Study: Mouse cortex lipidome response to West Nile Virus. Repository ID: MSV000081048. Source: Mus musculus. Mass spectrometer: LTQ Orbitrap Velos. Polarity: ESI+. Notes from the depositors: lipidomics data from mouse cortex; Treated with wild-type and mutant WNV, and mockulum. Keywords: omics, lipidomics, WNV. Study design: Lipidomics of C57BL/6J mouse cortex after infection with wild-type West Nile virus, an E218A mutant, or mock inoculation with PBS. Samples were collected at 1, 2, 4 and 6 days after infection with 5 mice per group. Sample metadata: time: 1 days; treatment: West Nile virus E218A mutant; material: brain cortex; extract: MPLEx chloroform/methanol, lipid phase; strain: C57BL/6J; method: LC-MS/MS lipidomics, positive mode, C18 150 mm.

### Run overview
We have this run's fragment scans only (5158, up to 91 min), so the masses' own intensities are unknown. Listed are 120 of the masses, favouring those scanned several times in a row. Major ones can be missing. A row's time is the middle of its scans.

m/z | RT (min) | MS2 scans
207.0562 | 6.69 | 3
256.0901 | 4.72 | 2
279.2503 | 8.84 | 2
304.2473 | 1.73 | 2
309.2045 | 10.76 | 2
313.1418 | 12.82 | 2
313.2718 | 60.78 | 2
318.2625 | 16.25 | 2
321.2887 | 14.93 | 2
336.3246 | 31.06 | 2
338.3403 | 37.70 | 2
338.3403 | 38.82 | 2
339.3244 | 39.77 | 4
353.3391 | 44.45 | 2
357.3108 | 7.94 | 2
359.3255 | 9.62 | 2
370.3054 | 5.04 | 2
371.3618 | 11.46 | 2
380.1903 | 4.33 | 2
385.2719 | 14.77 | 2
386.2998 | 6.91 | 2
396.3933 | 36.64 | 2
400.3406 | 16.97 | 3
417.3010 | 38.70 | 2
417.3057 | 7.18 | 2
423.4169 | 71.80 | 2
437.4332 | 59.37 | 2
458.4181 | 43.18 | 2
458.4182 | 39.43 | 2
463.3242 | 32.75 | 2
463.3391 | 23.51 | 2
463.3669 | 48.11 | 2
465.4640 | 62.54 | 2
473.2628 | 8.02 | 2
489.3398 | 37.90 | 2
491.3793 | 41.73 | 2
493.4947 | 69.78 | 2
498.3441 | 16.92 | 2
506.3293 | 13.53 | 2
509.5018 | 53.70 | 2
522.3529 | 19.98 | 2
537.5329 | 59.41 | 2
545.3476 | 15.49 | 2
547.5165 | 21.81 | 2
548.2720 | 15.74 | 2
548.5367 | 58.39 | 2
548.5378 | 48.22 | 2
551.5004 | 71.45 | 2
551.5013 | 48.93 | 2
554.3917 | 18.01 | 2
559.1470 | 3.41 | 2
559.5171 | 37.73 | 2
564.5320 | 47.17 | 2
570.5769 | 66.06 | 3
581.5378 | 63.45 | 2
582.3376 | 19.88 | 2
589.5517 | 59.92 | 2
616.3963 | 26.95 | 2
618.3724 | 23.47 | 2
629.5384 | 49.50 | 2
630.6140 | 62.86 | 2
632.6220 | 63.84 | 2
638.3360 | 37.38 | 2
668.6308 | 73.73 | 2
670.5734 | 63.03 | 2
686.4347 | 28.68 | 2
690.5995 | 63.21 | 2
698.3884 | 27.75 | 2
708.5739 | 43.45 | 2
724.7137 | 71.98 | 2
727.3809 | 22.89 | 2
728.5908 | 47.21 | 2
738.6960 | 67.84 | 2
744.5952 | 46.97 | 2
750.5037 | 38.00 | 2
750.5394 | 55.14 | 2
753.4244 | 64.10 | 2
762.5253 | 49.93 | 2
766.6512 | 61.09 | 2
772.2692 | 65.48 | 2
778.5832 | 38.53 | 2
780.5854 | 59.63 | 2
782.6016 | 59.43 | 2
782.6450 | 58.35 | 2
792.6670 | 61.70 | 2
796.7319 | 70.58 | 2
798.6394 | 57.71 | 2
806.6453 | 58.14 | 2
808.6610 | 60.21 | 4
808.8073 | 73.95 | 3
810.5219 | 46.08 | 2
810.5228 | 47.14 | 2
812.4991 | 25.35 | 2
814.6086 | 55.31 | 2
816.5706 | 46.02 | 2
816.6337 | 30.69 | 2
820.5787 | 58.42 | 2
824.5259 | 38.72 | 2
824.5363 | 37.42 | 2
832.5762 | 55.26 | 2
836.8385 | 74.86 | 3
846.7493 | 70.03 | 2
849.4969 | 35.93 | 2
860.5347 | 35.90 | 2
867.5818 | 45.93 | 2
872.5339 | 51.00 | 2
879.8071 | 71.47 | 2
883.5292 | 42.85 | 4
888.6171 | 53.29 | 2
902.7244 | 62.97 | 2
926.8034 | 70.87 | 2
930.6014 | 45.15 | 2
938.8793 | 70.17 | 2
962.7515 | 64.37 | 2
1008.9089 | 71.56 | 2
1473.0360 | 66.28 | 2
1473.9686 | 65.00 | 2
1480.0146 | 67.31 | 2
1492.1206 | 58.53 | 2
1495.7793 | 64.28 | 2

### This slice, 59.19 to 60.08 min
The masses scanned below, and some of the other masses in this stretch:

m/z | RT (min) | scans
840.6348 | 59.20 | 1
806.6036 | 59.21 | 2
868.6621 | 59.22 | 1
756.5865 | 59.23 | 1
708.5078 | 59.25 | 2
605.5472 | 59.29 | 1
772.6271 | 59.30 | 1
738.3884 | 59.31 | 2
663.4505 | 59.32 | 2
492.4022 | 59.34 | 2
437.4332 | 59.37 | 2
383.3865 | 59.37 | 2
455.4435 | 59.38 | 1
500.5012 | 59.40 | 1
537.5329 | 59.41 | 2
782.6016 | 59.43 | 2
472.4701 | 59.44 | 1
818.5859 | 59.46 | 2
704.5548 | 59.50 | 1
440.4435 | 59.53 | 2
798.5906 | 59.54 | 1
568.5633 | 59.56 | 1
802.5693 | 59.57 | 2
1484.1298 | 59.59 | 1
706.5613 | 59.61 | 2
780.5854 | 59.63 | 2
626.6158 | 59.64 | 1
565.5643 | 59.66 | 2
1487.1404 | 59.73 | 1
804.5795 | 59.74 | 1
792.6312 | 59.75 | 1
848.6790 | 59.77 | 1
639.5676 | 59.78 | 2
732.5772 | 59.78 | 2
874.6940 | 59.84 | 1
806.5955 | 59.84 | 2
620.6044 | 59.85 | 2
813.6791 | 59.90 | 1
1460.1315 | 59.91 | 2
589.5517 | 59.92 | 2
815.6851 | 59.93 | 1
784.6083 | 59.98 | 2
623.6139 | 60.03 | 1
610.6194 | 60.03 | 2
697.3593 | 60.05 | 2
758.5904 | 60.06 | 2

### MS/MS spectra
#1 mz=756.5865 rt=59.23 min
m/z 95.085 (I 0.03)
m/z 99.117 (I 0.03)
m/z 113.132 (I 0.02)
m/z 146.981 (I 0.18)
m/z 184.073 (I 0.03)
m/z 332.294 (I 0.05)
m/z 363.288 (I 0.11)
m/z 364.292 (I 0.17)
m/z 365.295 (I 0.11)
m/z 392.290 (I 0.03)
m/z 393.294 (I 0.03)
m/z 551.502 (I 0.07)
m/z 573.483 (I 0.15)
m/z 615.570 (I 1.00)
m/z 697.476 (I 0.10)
The ion is C43H83NO7P+. Class: Glycerophospholipids.
Peaks: 332.294: C22H38NO+; 363.288: C23H39O3+; 551.502: C35H67O4+; 615.570: C41H75O3+

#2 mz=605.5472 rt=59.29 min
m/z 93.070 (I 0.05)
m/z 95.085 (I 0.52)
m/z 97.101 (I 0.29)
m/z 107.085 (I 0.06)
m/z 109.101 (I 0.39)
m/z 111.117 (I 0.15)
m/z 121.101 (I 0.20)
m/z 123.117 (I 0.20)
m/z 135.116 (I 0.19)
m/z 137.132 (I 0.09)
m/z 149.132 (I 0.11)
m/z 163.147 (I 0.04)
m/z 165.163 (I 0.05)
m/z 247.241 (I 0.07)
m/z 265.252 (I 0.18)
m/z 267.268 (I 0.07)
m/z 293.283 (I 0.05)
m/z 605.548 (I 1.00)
The ion is C39H73O4+. Class: Glycerolipids.
Peaks: 93.070: C7H9+; 95.085: C7H11+; 97.101: C7H13+; 107.085: C8H11+; 109.101: C8H13+; 111.117: C8H15+; 121.101: C9H13+; 123.117: C9H15+; 135.116: C10H15+; 137.132: C10H17+; 149.132: C11H17+; 163.147: C12H19+; 165.163: C12H21+; 247.241: C18H31+; 265.252: C18H33O+; 267.268: C18H35O+; 293.283: C20H37O+; 605.548: C39H73O4+ (precursor)

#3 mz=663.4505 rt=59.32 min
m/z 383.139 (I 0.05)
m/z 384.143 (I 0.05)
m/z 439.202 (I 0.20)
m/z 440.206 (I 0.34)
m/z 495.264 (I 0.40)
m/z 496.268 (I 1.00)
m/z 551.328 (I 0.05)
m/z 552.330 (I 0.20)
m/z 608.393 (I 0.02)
[M+H]+ of C42H63O4P; best candidate, uncertain: Tris(2,4-di-tert-butylphenyl)phosphate, CC(C)(C)c1ccc(OP(=O)(Oc2ccc(C(C)(C)C)cc2C(C)(C)C)Oc2ccc(C(C)(C)C)cc2C(C)(C)C)c(C(C)(C)C)c1. Some main peaks are unassigned, so the spectrum may be mixed.

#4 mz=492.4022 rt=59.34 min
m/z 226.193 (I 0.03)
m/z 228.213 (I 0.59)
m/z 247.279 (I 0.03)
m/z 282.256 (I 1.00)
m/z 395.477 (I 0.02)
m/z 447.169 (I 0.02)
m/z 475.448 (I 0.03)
Best ion formula, uncertain: C30H54NO4+. A better scan would help confirm this.

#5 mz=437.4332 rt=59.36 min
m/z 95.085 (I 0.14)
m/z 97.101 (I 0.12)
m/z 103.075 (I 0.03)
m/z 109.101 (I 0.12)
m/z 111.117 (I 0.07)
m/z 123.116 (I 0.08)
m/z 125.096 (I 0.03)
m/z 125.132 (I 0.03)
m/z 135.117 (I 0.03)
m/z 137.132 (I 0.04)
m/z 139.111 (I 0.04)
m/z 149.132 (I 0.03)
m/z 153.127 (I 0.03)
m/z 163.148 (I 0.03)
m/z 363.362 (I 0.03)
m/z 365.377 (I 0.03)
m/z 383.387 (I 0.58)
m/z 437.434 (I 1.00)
Best ion formula, uncertain: C29H57O2+. This ion alone may not settle the call.
Peaks: 95.085: C7H11+; 97.101: C7H13+; 103.075: C5H11O2+; 109.101: C8H13+; 111.117: C8H15+; 123.116: C9H15+; 125.096: C8H13O+; 125.132: C9H17+; 135.117: C10H15+; 137.132: C10H17+; 139.111: C9H15O+; 149.132: C11H17+; 153.127: C10H17O+; 163.148: C12H19+; 363.362: C25H47O+ (loss of C4H10O); 365.377: C25H49O+ (loss of C4H8O); 383.387: C25H51O2+ (loss of C4H6); 437.434: C29H57O2+ (precursor)

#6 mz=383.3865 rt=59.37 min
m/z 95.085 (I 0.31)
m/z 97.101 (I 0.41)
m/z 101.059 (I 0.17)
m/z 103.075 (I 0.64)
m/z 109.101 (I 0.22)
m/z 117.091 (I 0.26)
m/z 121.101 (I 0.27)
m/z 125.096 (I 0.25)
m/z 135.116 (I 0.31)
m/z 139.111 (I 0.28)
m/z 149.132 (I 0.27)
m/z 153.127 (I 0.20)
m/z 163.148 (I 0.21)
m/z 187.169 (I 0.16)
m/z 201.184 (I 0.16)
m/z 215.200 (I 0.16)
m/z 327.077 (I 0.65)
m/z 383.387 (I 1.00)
Likely formula C25H50O2 ([M+H]+, ion C25H51O2+). Class: Fatty Acyls.
Candidates for C25H50O2 [M+H]+, with the chance of each: Methyl tetracosanoate, CCCCCCCCCCCCCCCCCCCCCCCC(=O)OC (0.38); something else (0.62)
Peaks: 95.085: C7H11+; 97.101: C7H13+; 101.059: C5H9O2+; 103.075: C5H11O2+; 109.101: C8H13+; 117.091: C6H13O2+; 121.101: C9H13+; 125.096: C8H13O+; 135.116: C10H15+; 139.111: C9H15O+; 149.132: C11H17+; 153.127: C10H17O+; 163.148: C12H19+; 187.169: C11H23O2+; 201.184: C12H25O2+; 215.200: C13H27O2+; 383.387: C25H51O2+ (precursor)

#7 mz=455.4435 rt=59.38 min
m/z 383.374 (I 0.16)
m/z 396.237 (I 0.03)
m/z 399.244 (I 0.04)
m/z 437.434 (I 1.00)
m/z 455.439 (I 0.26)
Best ion formula, uncertain: C29H59O3+.
Candidates for C29H58O3 [M+H]+, with the chance of each: methyl 28-hydroxyoctacosanoate, COC(=O)CCCCCCCCCCCCCCCCCCCCCCCCCCCO (0.17); omega-hydroxynonacosanoic acid, O=C(O)CCCCCCCCCCCCCCCCCCCCCCCCCCCCO (0.04); something else (0.79)
Peaks: 437.434: C29H57O2+ (loss of H2O)

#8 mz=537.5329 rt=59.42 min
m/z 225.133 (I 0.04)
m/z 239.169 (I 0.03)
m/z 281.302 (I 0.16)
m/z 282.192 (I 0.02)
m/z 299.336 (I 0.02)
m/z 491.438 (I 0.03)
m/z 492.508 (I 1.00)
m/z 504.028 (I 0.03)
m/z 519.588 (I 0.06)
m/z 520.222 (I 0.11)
The ion is C34H69N2O2+. A better scan would help confirm this. Some main peaks are unassigned, so the spectrum may be mixed.

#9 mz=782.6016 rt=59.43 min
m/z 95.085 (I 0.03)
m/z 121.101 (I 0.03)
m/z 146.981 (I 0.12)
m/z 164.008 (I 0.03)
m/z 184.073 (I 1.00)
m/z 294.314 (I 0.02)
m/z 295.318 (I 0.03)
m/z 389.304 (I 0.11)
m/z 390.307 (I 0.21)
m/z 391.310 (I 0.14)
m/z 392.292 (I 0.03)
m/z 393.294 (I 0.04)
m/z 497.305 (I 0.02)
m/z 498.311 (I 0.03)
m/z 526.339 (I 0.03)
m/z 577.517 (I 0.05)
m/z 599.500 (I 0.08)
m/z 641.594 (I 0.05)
Best ion formula, uncertain: C45H85NO7P+. A better scan would help confirm this.
Peaks: 184.073: C5H15NO4P+; 389.304: C25H41O3+; 577.517: C37H69O4+; 599.500: C39H67O4+

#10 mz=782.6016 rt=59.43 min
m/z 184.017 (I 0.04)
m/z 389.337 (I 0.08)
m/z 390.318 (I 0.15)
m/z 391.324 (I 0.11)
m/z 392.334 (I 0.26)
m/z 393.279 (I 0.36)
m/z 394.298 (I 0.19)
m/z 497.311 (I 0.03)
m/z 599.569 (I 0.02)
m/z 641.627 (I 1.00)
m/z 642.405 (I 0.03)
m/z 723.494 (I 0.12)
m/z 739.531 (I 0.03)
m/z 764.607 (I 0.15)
Best ion formula, uncertain: C45H85NO7P+.

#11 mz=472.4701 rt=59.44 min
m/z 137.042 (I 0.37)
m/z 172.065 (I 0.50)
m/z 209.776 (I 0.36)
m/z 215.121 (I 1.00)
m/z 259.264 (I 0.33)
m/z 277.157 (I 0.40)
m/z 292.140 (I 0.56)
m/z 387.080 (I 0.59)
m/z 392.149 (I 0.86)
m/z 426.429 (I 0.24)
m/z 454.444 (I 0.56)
Best ion formula, uncertain: C29H62NO3+. A better scan would help confirm this.

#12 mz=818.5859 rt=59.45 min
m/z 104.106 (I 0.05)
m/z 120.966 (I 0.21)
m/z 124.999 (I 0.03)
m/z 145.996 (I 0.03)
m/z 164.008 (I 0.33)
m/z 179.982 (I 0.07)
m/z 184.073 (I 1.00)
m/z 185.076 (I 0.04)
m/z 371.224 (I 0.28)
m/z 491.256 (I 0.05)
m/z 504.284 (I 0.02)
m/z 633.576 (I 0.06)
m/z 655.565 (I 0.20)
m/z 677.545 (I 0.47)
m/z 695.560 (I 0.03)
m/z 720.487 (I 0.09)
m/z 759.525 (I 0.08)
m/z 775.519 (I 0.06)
A weak lead: PC 36:2;O2, C44H85NO10P, [M]+.
Peaks: 104.106: C5H14NO+; 184.073: C5H15NO4P+; 371.224: C26H29NO+•; 655.565: C43H75O4+; 677.545: C38H78O7P+

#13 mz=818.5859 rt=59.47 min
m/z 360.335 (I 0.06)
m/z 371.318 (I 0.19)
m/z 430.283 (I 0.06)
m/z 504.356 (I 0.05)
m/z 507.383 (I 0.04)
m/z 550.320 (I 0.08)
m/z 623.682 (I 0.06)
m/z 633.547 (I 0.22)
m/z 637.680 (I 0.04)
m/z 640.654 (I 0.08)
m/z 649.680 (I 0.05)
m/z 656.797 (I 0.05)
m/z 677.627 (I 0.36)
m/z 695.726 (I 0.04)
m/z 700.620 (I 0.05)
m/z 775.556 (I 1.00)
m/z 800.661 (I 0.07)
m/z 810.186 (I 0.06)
Best ion formula, uncertain: C44H85NO10P+. A better scan would help confirm this.

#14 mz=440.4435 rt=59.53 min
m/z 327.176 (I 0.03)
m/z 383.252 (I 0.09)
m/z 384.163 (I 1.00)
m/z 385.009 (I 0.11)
Best ion formula, uncertain: C28H58NO2+. A better scan would help confirm this. Some main peaks are unassigned, so the spectrum may be mixed.

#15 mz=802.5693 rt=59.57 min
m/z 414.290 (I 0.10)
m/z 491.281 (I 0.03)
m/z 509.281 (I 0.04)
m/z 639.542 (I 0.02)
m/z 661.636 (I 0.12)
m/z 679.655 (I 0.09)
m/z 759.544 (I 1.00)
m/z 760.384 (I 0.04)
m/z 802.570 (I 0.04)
Best ion formula, uncertain: C45H82NNaO7P+. A better scan would help confirm this. Some main peaks are unassigned, so the spectrum may be mixed.

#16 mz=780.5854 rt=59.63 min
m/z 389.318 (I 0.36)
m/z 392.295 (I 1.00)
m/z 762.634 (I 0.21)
Best ion formula, uncertain: C45H83NO7P+.
Peaks: 392.295: C27H38NO+

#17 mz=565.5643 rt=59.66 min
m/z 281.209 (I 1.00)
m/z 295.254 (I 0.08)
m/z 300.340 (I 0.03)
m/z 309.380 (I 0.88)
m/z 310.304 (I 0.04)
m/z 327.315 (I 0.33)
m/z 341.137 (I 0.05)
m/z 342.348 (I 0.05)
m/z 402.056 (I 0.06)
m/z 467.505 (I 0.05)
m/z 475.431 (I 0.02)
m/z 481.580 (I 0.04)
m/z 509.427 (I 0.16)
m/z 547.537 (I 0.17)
The ion is C36H73N2O2+. A better scan would help confirm this. Some main peaks are unassigned, so the spectrum may be mixed.

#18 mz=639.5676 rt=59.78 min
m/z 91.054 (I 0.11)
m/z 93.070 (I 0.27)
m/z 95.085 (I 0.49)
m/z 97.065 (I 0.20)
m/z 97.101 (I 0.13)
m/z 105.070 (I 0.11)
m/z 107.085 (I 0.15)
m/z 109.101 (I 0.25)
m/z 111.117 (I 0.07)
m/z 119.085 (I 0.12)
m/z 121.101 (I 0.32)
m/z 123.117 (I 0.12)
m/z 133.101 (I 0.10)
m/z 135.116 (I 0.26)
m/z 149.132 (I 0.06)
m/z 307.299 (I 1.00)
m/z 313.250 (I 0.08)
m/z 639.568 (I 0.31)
Best ion formula, uncertain: C43H75O3+.
Peaks: 91.054: C7H7+; 93.070: C7H9+; 95.085: C7H11+; 97.065: C6H9O+; 97.101: C7H13+; 105.070: C8H9+; 107.085: C8H11+; 109.101: C8H13+; 111.117: C8H15+; 119.085: C9H11+; 121.101: C9H13+; 123.117: C9H15+; 133.101: C10H13+; 135.116: C10H15+; 149.132: C11H17+; 307.299: C21H39O+; 639.568: C43H75O3+ (precursor)

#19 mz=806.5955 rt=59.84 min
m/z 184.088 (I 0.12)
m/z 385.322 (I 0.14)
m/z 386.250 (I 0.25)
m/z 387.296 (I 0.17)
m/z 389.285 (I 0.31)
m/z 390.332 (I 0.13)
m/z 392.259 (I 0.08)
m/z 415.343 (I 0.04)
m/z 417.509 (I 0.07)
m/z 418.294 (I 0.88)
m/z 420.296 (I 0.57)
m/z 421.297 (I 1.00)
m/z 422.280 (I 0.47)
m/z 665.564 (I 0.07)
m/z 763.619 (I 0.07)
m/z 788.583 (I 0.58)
Best ion formula, uncertain: C47H83NO7P+. What was isolated is the M+2 isotope of that ion.

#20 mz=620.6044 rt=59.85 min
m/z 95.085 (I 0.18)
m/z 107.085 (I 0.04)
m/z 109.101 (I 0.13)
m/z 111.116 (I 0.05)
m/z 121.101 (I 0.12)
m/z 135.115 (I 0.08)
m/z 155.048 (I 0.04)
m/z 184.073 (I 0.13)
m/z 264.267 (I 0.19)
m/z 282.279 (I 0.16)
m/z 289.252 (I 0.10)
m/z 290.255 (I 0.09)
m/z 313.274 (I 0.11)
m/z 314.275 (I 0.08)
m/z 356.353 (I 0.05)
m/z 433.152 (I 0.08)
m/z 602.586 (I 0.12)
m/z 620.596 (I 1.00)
Fragments with one fitting formula: 121.101 C9H13+, 111.116 C8H15+, 109.101 C8H13+, 107.085 C8H11+, 95.085 C7H11+.

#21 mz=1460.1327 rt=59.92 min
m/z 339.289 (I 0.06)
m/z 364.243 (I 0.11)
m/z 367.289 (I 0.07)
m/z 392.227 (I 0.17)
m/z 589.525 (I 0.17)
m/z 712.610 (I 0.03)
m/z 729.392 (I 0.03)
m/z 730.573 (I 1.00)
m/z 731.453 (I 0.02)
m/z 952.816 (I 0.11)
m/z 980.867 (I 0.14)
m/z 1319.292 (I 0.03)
Best ion formula, uncertain: C82H161N2O14P2+. This ion alone may not settle the call. Some main peaks are unassigned, so the spectrum may be mixed.

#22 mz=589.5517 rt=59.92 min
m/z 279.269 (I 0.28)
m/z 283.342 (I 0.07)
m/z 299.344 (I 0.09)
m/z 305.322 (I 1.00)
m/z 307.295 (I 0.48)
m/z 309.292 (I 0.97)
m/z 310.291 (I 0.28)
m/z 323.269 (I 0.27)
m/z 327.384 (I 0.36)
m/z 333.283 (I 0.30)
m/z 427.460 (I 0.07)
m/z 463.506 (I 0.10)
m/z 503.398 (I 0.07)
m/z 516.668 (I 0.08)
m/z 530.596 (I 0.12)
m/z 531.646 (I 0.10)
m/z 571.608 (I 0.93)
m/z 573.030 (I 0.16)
The ion is C39H73O3+. A better scan would help confirm this.

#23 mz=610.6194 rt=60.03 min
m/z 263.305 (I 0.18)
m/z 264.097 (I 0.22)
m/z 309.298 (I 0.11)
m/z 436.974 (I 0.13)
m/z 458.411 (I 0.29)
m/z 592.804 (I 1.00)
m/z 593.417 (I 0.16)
Reads as siloxane background ion. A better scan would help confirm this.

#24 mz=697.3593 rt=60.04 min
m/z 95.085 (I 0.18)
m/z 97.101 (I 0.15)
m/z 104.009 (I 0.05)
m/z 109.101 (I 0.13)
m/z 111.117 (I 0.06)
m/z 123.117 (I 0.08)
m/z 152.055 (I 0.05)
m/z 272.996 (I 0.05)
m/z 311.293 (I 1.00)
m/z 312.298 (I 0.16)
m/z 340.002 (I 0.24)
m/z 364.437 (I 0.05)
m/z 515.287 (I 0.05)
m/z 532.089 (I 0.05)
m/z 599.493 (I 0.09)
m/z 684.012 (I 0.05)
Level 4: C38H45FN8O4 | [M+H]+.
Peaks: 95.085: C7H11+; 97.101: C7H13+; 109.101: C8H13+; 111.117: C8H15+; 123.117: C9H15+

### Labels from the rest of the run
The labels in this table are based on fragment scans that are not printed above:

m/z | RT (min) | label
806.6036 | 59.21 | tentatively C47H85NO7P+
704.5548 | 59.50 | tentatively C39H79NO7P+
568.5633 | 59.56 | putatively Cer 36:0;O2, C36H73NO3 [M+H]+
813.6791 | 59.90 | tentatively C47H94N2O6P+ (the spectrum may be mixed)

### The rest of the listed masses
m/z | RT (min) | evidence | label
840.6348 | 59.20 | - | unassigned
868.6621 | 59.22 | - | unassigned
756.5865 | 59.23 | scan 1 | C43H83NO7P+
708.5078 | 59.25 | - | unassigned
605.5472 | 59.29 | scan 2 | C39H73O4+
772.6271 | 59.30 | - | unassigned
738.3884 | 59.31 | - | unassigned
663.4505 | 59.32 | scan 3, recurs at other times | tentatively Tris(2,4-di-tert-butylphenyl)phosphate, C42H63O4P [M+H]+ (the spectrum may be mixed), usually a lab contaminant (perhaps background, or a peak's tail)
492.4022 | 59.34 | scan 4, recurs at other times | tentatively C30H54NO4+ (perhaps background, or a peak's tail)
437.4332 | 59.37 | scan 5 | tentatively C29H57O2+
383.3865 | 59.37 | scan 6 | probably C25H50O2 [M+H]+
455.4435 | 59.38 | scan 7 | tentatively C29H59O3+
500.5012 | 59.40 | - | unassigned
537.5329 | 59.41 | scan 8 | probably C34H69N2O2+ (the spectrum may be mixed)
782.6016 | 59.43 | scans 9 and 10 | tentatively C45H85NO7P+
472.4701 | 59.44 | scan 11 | tentatively C29H62NO3+
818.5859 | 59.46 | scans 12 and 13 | tentatively PC 36:2;O2, C44H85NO10P [M]+
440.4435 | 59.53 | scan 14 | tentatively C28H58NO2+ (the spectrum may be mixed)
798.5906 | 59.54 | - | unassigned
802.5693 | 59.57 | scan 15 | tentatively C45H82NNaO7P+ (the spectrum may be mixed)
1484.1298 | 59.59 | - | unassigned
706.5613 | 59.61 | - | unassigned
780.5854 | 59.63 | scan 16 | tentatively C45H83NO7P+
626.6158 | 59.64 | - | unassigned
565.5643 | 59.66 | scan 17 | probably C36H73N2O2+ (the spectrum may be mixed)
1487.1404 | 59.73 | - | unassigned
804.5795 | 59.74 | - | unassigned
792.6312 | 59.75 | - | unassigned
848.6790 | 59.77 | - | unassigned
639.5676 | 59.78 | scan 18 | tentatively C43H75O3+
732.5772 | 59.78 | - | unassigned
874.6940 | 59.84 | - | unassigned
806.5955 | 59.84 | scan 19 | perhaps an isotope peak of C47H83NO7P+
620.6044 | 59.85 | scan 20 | unassigned
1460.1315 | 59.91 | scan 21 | tentatively C82H161N2O14P2+ (the spectrum may be mixed)
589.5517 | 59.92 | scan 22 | probably C39H73O3+
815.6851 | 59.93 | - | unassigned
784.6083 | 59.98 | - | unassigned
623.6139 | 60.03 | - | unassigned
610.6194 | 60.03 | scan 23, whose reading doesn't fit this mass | unassigned
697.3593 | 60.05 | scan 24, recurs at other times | probably C38H45FN8O4 [M+H]+ (perhaps background, or a peak's tail)
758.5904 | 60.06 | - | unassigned